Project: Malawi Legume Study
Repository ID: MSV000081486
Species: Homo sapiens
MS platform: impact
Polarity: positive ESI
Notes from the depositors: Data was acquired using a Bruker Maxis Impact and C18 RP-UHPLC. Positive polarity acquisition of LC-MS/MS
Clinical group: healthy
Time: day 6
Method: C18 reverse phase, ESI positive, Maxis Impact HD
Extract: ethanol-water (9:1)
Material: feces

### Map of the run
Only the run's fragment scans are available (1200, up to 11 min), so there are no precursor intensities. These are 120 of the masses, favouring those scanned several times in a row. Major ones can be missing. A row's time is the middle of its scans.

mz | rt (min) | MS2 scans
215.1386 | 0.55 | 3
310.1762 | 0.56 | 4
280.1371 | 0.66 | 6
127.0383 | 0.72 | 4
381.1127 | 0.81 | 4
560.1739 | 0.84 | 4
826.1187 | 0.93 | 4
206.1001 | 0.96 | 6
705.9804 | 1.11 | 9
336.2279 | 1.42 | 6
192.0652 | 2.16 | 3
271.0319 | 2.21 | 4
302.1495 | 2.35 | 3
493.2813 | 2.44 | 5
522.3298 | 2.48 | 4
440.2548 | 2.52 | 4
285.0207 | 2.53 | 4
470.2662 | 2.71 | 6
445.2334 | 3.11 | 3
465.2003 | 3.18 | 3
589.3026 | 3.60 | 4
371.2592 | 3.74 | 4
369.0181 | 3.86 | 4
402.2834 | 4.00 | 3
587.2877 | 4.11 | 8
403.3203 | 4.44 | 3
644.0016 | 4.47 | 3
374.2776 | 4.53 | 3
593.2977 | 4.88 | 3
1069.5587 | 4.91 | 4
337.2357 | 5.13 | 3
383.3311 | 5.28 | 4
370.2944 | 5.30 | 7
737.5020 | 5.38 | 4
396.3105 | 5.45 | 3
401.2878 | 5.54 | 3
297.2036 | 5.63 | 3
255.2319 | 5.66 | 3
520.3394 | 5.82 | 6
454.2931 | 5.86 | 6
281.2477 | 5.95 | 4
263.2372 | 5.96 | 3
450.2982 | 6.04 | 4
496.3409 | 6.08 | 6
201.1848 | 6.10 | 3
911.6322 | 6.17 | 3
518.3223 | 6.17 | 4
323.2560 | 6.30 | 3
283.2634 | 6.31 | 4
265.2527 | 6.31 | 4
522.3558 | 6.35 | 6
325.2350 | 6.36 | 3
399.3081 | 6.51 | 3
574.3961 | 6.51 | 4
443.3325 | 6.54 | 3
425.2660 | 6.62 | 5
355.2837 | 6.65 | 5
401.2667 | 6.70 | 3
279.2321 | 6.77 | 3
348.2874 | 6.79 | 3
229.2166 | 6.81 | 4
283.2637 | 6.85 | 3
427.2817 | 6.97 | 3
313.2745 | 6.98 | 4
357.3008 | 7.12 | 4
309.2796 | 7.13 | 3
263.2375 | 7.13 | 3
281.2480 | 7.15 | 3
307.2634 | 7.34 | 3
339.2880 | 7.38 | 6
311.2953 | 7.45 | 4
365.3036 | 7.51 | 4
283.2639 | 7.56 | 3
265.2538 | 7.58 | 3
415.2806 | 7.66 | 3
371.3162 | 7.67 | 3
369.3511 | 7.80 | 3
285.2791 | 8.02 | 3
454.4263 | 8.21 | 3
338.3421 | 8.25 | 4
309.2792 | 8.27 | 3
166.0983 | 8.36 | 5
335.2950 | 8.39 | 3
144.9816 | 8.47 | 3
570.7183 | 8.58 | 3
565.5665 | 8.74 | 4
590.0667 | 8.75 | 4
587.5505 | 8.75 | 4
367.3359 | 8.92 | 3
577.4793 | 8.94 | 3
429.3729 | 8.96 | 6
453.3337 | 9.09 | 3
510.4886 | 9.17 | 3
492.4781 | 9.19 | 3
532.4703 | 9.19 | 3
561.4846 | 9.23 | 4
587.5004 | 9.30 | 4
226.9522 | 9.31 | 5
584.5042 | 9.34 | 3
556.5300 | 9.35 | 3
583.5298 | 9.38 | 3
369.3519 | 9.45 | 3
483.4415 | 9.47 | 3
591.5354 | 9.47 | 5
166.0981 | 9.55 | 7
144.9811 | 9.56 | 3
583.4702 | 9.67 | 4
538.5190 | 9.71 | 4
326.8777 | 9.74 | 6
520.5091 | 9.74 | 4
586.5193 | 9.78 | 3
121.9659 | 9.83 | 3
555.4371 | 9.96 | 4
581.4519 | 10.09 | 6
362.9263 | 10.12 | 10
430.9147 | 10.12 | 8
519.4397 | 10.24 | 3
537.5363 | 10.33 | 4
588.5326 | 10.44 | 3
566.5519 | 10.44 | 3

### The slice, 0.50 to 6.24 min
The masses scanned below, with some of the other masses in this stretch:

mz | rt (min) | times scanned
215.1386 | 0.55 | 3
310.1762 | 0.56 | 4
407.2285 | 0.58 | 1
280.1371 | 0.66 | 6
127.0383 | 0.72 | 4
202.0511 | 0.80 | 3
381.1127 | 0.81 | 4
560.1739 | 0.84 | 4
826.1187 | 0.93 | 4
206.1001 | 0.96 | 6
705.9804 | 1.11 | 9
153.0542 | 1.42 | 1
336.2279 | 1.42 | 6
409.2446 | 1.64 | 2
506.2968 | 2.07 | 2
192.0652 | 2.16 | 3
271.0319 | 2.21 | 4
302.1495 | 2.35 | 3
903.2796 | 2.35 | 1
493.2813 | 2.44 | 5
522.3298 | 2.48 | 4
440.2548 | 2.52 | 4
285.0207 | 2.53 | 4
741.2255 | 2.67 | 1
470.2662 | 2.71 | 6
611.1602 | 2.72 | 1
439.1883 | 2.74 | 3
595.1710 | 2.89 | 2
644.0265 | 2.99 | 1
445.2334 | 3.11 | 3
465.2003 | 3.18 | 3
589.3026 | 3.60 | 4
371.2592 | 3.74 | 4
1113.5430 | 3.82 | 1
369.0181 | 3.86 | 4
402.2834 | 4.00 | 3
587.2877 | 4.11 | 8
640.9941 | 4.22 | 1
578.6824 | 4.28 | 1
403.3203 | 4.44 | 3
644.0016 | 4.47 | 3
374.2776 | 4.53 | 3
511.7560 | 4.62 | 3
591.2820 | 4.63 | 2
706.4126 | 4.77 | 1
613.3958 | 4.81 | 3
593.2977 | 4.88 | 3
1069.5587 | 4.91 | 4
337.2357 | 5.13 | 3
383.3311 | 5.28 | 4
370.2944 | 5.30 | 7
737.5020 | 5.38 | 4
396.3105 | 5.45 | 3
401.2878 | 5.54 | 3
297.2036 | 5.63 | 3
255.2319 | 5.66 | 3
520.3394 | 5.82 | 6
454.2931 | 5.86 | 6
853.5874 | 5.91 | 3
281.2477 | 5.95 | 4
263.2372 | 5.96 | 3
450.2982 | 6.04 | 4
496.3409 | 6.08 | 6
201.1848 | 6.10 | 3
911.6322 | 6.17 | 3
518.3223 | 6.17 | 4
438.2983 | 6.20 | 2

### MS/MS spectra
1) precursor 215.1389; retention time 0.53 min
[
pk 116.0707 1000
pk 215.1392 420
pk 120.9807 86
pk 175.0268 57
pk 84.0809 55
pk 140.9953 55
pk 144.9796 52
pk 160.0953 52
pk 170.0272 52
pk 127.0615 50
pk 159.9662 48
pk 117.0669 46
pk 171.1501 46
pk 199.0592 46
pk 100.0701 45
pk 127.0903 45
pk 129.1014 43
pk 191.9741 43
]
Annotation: Ion C10H19N2O3+, likely [M+H]+ of C10H18N2O3; structure open. Confidence 0.88. Class: Carboxylic acids and derivatives. This scan alone may not settle the call.
Assigned peaks: 215.1392 precursor; 171.1501 C9H19N2O+ (loss of CO2); 129.1014 C6H13N2O+ (loss of C4H6O2); 116.0707 C5H10NO2+ (loss of C5H9NO); 84.0809 C5H10N+

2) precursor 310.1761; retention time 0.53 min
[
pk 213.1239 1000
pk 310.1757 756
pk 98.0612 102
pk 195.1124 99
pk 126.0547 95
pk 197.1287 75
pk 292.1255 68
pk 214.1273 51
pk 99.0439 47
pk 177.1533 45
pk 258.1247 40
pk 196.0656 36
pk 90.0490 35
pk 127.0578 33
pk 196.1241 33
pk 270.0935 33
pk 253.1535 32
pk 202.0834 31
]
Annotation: [M+H]+ of C15H23N3O4; probably Pro-Pro-Pro, O=C(O)C1CCCN1C(=O)C1CCCN1C(=O)C1CCCN1 or a near isomer. Confidence 0.71.
Assigned peaks: 310.1757 precursor; 258.1247 C14H16N3O2+; 213.1239 C10H17N2O3+ (loss of C5H7NO); 197.1287 C10H17N2O2+; 195.1124 C10H15N2O2+; 126.0547 C6H8NO2+; 99.0439 C5H7O2+

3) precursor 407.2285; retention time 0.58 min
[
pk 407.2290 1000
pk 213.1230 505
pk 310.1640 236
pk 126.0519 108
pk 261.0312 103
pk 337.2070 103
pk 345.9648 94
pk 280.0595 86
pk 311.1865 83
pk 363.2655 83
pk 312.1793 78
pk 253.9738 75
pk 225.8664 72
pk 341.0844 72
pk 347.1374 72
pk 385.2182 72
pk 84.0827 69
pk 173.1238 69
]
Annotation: Best ion formula, uncertain: C20H31N4O5+. This scan alone may not settle the call.

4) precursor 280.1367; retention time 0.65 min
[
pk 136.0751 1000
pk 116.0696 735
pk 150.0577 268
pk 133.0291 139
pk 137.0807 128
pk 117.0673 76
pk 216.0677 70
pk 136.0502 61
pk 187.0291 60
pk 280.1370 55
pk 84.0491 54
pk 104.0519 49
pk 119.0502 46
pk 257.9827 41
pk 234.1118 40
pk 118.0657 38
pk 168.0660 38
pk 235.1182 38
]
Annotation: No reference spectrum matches. Formula candidates: C15H22NO2S+, score 0.41. Small ions: 116.0696 C5H10NO2+.

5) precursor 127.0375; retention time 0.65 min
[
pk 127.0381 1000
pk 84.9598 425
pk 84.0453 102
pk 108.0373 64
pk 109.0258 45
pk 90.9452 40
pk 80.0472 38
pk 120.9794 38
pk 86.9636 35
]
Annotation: Reads as inorganic or metal-containing ion. This scan alone may not settle the call. Confidence 0.73.

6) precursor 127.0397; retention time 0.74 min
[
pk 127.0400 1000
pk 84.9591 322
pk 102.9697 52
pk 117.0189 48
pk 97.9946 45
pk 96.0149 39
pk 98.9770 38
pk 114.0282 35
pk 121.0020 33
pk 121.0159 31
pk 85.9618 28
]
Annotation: Best ion formula, uncertain: C6H7O3+. This scan alone may not settle the call.

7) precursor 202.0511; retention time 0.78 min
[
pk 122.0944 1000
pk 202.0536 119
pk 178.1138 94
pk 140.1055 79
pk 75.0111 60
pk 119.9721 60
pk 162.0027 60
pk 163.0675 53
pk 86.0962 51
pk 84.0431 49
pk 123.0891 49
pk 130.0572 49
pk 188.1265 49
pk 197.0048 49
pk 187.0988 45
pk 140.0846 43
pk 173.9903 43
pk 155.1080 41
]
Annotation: [M+Na]+ of C6H13NO3S, probably Cyclamate, O=S(=O)(O)NC1CCCCC1. Confidence 0.79. Class: Organic sulfuric acids and derivatives.
Possible structures for C6H13NO3S [M+Na]+ (probability): Cyclamate, O=S(=O)(O)NC1CCCCC1 (79%); none of these (21%)
Assigned peaks: 122.0944 C6H13NNa+ (loss of SO3); 86.0962 C5H12N+

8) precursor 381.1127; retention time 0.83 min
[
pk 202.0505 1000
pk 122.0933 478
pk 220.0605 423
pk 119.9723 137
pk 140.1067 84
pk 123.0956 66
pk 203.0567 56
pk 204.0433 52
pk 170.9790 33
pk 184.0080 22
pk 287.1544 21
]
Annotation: Appears at about the same time as scan 7, and together they fit one molecule, C6H13NO3S, as [M+Na]+ there and [2M+Na]+ here. The ion is then C12H26N2NaO6S2+.
Assigned peaks: 220.0605 C6H15NNaO4S+; 140.1067 C8H14NO+; 122.0933 C6H13NNa+

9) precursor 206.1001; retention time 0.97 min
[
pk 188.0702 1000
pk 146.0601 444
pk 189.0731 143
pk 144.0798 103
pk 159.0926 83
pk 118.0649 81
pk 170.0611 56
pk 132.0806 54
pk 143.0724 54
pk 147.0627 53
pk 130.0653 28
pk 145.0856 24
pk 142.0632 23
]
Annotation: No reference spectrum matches. Formula: undetermined. Small ions: 132.0806 C9H10N+, 118.0649 C8H8N+.

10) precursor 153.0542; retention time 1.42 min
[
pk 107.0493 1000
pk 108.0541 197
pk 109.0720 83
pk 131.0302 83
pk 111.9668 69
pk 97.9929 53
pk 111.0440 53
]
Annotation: Ion C8H9O3+, likely [M+H]+ of C8H8O3; structure open. Confidence 0.95.
Possible structures for C8H8O3 [M+H]+ (probability): Phenoxyacetic acid, O=C(O)COc1ccccc1 (7%); 4-hydroxyphenylacetic acid, O=C(O)Cc1ccc(O)cc1 (5%); Mandelic acid, O=C(O)C(O)c1ccccc1 (3%); none of these (85%)
Assigned peaks: 111.0440 C6H7O2+ (loss of C2H2O); 107.0493 C7H7O+ (loss of CH2O2)

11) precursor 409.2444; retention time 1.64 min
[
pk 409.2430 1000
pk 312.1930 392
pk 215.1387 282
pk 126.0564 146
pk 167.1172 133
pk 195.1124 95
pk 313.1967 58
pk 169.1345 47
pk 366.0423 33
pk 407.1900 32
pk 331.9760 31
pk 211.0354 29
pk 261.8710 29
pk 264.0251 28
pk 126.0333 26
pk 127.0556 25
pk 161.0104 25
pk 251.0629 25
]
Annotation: Ion C20H33N4O5+, likely [M+H]+ of C20H32N4O5; structure open. Confidence 0.92. Class: Polypeptides.
Possible structures for C20H32N4O5 [M+H]+ (probability): CC(C)C(NC(=O)C1CCCN1C(=O)C1CCCN1C(=O)C1CCCN1)C(=O)O (in silico) (23%); none of these (77%)
Assigned peaks: 409.2430 precursor; 215.1387 C10H19N2O3+; 211.0354 C8H7N2O5+; 195.1124 C10H15N2O2+; 169.1345 C9H17N2O+; 167.1172 C9H15N2O+

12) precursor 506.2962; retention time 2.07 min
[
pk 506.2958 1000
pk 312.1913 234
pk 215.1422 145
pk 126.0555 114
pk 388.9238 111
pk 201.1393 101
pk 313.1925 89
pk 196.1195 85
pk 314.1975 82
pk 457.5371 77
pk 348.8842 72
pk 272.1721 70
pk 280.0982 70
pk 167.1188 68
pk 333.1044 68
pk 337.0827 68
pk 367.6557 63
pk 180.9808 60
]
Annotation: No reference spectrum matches. Formula: undetermined. Small ions: 167.1188 C9H15N2O+, 126.0555 C6H8NO2+.

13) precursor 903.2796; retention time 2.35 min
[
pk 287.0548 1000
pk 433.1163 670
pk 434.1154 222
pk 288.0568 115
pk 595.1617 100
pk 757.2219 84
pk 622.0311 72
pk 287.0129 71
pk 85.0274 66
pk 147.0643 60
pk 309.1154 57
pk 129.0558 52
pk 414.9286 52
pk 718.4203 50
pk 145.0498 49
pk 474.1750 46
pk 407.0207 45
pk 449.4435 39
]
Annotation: Ion C39H51O24+, likely [M+H]+ of C39H50O24; structure open. Confidence 0.94. Class: Flavonoids.
Possible structures for C39H50O24 [M+H]+ (probability): CC1OC(Oc2c(-c3ccc(O)cc3)oc3cc(OC4OC(C)C(O)C(O)C4OC4OC(CO)C(O)C(O)C4OC4OC(CO)C(O)C(O)C4O)cc(O)c3c2=O)C(O)C(O)C1O (14%); CC1OC(OCC2OC(Oc3c(-c4ccc(O)cc4)oc4cc(OC5OC(C)C(O)C(O)C5O)cc(O)c4c3=O)C(OC3OC(CO)C(O)C(O)C3O)C(O)C2O)C(O)C(O)C1O (8%); CC1OC(Oc2cc(O)c3c(=O)c(OC4OC(CO)C(O)C(O)C4OC4OC(C)C(O)C(OC5OC(CO)C(O)C(O)C5O)C4O)c(-c4ccc(O)cc4)oc3c2)C(O)C(O)C1O (in silico) (7%); none of these (71%)
Assigned peaks: 757.2219 C33H41O20+; 595.1617 C27H31O15+; 434.1154 C28H18O5+•; 433.1163 C14H25O15+; 287.0548 C15H11O6+; 147.0643 C6H11O4+; 145.0498 C6H9O4+; 85.0274 C4H5O2+

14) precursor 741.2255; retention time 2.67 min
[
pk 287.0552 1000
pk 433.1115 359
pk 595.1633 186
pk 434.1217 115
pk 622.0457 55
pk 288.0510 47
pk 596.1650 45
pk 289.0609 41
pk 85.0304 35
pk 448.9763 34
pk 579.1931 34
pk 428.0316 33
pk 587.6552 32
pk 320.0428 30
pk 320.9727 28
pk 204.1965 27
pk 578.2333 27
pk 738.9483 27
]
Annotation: Ion C33H41O19+, likely [M+H]+ of C33H40O19; structure open. Confidence 0.90. Class: Flavonoids.
Possible structures for C33H40O19 [M+H]+ (probability): CC1OC(Oc2c(-c3ccc(O)cc3)oc3cc(OC4OC(CO)C(O)C(O)C4OC4OC(C)C(O)C(O)C4O)cc(O)c3c2=O)C(O)C(O)C1O (12%); none of these (88%)
Assigned peaks: 595.1633 C27H31O15+; 434.1217 C21H22O10+•; 433.1115 C21H21O10+; 287.0552 C15H11O6+

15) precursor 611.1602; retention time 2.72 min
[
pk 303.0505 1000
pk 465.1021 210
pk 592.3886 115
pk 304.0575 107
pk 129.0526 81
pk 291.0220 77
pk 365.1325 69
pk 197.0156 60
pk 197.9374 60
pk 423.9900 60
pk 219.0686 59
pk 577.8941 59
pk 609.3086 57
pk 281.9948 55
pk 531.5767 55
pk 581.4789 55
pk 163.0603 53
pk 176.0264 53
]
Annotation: The ion is C27H31O16+. Confidence 1.00. Class: Flavonoids.
Assigned peaks: 465.1021 C21H21O12+; 304.0575 C15H12O7+•; 303.0505 C15H11O7+; 163.0603 C6H11O5+

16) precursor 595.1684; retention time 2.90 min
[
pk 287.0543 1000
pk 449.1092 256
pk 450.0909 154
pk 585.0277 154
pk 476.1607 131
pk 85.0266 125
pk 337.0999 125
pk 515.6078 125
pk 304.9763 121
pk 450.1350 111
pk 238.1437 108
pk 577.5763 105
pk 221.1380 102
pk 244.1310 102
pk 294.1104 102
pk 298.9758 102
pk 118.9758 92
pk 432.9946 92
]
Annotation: Best ion formula, uncertain: C27H31O15+. Confidence 0.66. Class: Flavonoids.
Possible structures for C27H31O15 [M]+ (probability): Cyanidin-3-O-rutinoside, CC1OC(OCC2OC(Oc3cc4c(O)cc(O)cc4[o+]c3-c3ccc(O)c(O)c3)C(O)C(O)C2O)C(O)C(O)C1O (26%); none of these (74%)
Assigned peaks: 450.1350 C18H26O13+•; 449.1092 C21H21O11+; 304.9763 C9H5O12+; 294.1104 C15H18O6+•; 287.0543 C15H11O6+; 221.1380 C10H21O5+

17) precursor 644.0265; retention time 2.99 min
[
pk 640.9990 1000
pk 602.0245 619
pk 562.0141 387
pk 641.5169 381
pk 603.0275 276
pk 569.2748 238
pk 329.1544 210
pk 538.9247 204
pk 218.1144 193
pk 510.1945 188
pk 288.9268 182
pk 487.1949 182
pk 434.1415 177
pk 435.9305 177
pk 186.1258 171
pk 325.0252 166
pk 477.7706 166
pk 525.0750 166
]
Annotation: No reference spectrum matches. Formula: undetermined.

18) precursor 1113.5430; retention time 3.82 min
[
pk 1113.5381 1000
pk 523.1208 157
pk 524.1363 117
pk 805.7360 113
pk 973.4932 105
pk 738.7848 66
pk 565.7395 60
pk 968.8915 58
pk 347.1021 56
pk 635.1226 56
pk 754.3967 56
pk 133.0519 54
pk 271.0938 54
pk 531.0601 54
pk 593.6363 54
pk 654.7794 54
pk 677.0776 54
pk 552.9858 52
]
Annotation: Best ion formula, uncertain: C53H86NaO23+.

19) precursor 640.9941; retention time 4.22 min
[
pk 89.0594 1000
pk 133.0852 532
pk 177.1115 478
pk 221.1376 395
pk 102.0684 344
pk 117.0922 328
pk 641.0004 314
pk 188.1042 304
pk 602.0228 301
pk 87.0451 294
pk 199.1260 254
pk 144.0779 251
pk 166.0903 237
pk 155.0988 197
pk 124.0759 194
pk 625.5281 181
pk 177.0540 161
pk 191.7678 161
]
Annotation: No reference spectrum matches. Formula: undetermined. Small ions: 124.0759 C7H10NO+, 89.0594 C4H9O2+.

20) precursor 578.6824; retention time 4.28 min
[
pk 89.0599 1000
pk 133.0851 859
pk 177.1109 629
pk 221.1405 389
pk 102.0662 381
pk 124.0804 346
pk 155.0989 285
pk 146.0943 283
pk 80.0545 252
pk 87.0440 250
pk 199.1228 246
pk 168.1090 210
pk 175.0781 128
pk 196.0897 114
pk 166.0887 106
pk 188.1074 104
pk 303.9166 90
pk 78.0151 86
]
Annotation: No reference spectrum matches. Formula: undetermined. Small ions: 89.0599 C4H9O2+, 87.0440 C4H7O2+.

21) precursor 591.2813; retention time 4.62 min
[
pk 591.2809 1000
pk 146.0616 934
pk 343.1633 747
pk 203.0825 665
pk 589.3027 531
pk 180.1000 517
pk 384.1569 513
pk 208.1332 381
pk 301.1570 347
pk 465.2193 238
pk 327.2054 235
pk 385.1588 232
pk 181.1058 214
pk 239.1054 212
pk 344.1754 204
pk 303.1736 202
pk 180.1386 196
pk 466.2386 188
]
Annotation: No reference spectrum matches. Formula: undetermined.

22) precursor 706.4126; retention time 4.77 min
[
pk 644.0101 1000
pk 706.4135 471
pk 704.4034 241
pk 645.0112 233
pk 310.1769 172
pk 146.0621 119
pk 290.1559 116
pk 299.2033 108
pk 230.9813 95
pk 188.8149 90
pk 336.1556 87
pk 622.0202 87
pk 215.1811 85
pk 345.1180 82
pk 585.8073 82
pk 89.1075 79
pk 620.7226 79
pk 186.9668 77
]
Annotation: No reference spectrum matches. Formula: undetermined. Small ions: 89.1075 C4H13N2+.

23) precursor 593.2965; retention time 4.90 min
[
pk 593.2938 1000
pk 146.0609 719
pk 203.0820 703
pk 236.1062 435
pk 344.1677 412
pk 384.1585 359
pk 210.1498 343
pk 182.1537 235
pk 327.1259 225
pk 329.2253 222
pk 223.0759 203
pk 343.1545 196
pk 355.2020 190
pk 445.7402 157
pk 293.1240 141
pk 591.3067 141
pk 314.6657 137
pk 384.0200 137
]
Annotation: Best ion formula, uncertain: C32H41N4O7+. This scan alone may not settle the call. Confidence 0.84.
Assigned peaks: 593.2938 precursor; 384.1585 C25H22NO3+; 355.2020 C21H27N2O3+; 344.1677 C14H24N4O6+•; 329.2253 C25H29+; 293.1240 C13H17N4O4+; 236.1062 C16H14NO+; 223.0759 C15H11O2+; 210.1498 C12H20NO2+; 203.0820 C11H11N2O2+; 182.1537 C11H20NO+; 146.0609 C9H8NO+

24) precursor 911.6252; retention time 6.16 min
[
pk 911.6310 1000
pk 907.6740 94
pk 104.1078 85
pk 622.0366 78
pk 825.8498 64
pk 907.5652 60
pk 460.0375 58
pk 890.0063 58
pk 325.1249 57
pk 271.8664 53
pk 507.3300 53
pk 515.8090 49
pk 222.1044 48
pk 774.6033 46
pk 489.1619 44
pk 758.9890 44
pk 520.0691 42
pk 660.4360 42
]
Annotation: Best ion formula, uncertain: C45H92NaO16+. This ion alone may not settle the call.

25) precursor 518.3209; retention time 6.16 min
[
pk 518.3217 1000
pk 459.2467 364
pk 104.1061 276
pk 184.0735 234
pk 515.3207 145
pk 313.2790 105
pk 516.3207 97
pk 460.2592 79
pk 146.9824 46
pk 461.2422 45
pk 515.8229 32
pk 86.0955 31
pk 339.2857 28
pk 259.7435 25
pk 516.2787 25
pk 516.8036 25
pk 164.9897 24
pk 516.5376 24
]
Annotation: Likely the lipid LPC 16:0 (C24H50NO7P, [M+Na]+). Confidence 0.74.
Assigned peaks: 518.3217 precursor; 459.2467 C21H41NaO7P+ (loss of C3H9N); 339.2857 C19H40NaO3+; 146.9824 C2H5NaO4P+; 104.1061 C5H14NO+; 86.0955 C5H12N+

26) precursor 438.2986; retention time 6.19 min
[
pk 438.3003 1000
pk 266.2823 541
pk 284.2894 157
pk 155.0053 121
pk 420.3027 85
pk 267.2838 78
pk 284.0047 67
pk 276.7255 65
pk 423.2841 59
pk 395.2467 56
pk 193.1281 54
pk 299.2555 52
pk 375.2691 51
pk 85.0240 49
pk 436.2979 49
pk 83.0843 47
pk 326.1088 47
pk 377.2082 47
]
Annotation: Best ion formula, uncertain: C21H45NO6P+. This scan alone may not settle the call.

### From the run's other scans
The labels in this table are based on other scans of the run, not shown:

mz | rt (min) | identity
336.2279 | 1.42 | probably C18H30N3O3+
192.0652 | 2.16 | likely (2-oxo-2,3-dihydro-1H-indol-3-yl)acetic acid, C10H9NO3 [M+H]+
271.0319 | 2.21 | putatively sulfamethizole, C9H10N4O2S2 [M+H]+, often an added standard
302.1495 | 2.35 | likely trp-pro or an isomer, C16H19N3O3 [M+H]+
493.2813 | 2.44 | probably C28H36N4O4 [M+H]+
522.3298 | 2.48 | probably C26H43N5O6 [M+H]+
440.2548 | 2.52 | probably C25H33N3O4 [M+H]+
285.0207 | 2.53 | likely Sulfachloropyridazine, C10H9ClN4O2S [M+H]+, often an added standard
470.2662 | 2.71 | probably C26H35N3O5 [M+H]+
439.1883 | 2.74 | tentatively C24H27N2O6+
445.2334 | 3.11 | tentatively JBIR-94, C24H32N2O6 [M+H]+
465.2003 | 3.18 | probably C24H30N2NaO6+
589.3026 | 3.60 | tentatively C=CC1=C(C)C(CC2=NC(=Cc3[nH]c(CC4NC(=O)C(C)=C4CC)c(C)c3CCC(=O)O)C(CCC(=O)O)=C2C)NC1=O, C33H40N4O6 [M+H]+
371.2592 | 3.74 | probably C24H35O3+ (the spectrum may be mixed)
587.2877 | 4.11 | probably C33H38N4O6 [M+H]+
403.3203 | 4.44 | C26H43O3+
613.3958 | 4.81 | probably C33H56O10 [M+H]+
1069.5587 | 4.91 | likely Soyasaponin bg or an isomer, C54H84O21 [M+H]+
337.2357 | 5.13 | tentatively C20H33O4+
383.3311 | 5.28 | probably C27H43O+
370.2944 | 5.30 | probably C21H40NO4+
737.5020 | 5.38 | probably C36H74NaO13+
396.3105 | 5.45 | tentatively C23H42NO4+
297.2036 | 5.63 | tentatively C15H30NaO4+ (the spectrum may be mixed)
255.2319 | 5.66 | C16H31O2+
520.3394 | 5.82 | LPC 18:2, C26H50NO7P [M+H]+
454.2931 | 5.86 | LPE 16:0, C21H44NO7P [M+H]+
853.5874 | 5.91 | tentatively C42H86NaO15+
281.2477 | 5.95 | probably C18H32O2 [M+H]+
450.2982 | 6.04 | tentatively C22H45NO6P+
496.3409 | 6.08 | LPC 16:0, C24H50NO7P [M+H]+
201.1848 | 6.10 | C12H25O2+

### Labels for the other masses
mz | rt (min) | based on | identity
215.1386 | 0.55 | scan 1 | probably C10H18N2O3 [M+H]+
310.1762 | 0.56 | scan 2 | likely Pro-Pro-Pro or an isomer, C15H23N3O4 [M+H]+
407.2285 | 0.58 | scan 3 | tentatively C20H31N4O5+
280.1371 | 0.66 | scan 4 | unlabelled
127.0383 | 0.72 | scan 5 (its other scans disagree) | probably an inorganic or metal-containing ion
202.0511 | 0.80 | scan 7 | likely Cyclamate, C6H13NO3S [M+Na]+
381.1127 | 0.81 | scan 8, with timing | probably [2M+Na]+ of the molecule that gives 202.0511 (likely Cyclamate)
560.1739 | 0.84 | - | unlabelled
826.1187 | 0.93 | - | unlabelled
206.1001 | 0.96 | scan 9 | unlabelled
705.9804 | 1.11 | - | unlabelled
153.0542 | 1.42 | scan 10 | probably C8H8O3 [M+H]+
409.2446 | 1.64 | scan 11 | probably C20H32N4O5 [M+H]+
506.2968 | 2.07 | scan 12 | unlabelled
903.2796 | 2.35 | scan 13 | probably C39H50O24 [M+H]+
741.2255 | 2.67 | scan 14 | probably C33H40O19 [M+H]+
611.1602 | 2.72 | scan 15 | C27H31O16+
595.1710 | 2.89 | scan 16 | tentatively C27H31O15+
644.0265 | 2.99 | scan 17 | unlabelled
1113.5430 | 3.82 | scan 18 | tentatively C53H86NaO23+
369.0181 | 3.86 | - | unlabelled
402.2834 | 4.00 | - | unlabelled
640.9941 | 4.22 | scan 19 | unlabelled
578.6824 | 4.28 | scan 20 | unlabelled
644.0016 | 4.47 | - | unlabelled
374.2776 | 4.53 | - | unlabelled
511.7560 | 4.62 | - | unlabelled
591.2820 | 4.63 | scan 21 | unlabelled
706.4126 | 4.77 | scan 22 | unlabelled
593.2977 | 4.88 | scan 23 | tentatively C32H41N4O7+
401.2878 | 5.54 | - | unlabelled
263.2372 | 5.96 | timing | probably [M+H-H2O]+ of the molecule that gives 281.2477 (C18H32O2)
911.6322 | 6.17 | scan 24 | tentatively C45H92NaO16+
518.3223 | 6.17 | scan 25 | likely LPC 16:0, C24H50NO7P [M+Na]+
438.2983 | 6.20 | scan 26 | tentatively C21H45NO6P+

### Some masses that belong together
- At 0.80 min, 2 masses probably come from one molecule, likely Cyclamate (C6H13NO3S): 202.0511 [M+Na]+ and 381.1127 [2M+Na]+.
- At 5.95 min, 2 masses probably come from one molecule, C18H32O2: 281.2477 [M+H]+ and 263.2372 [M+H-H2O]+.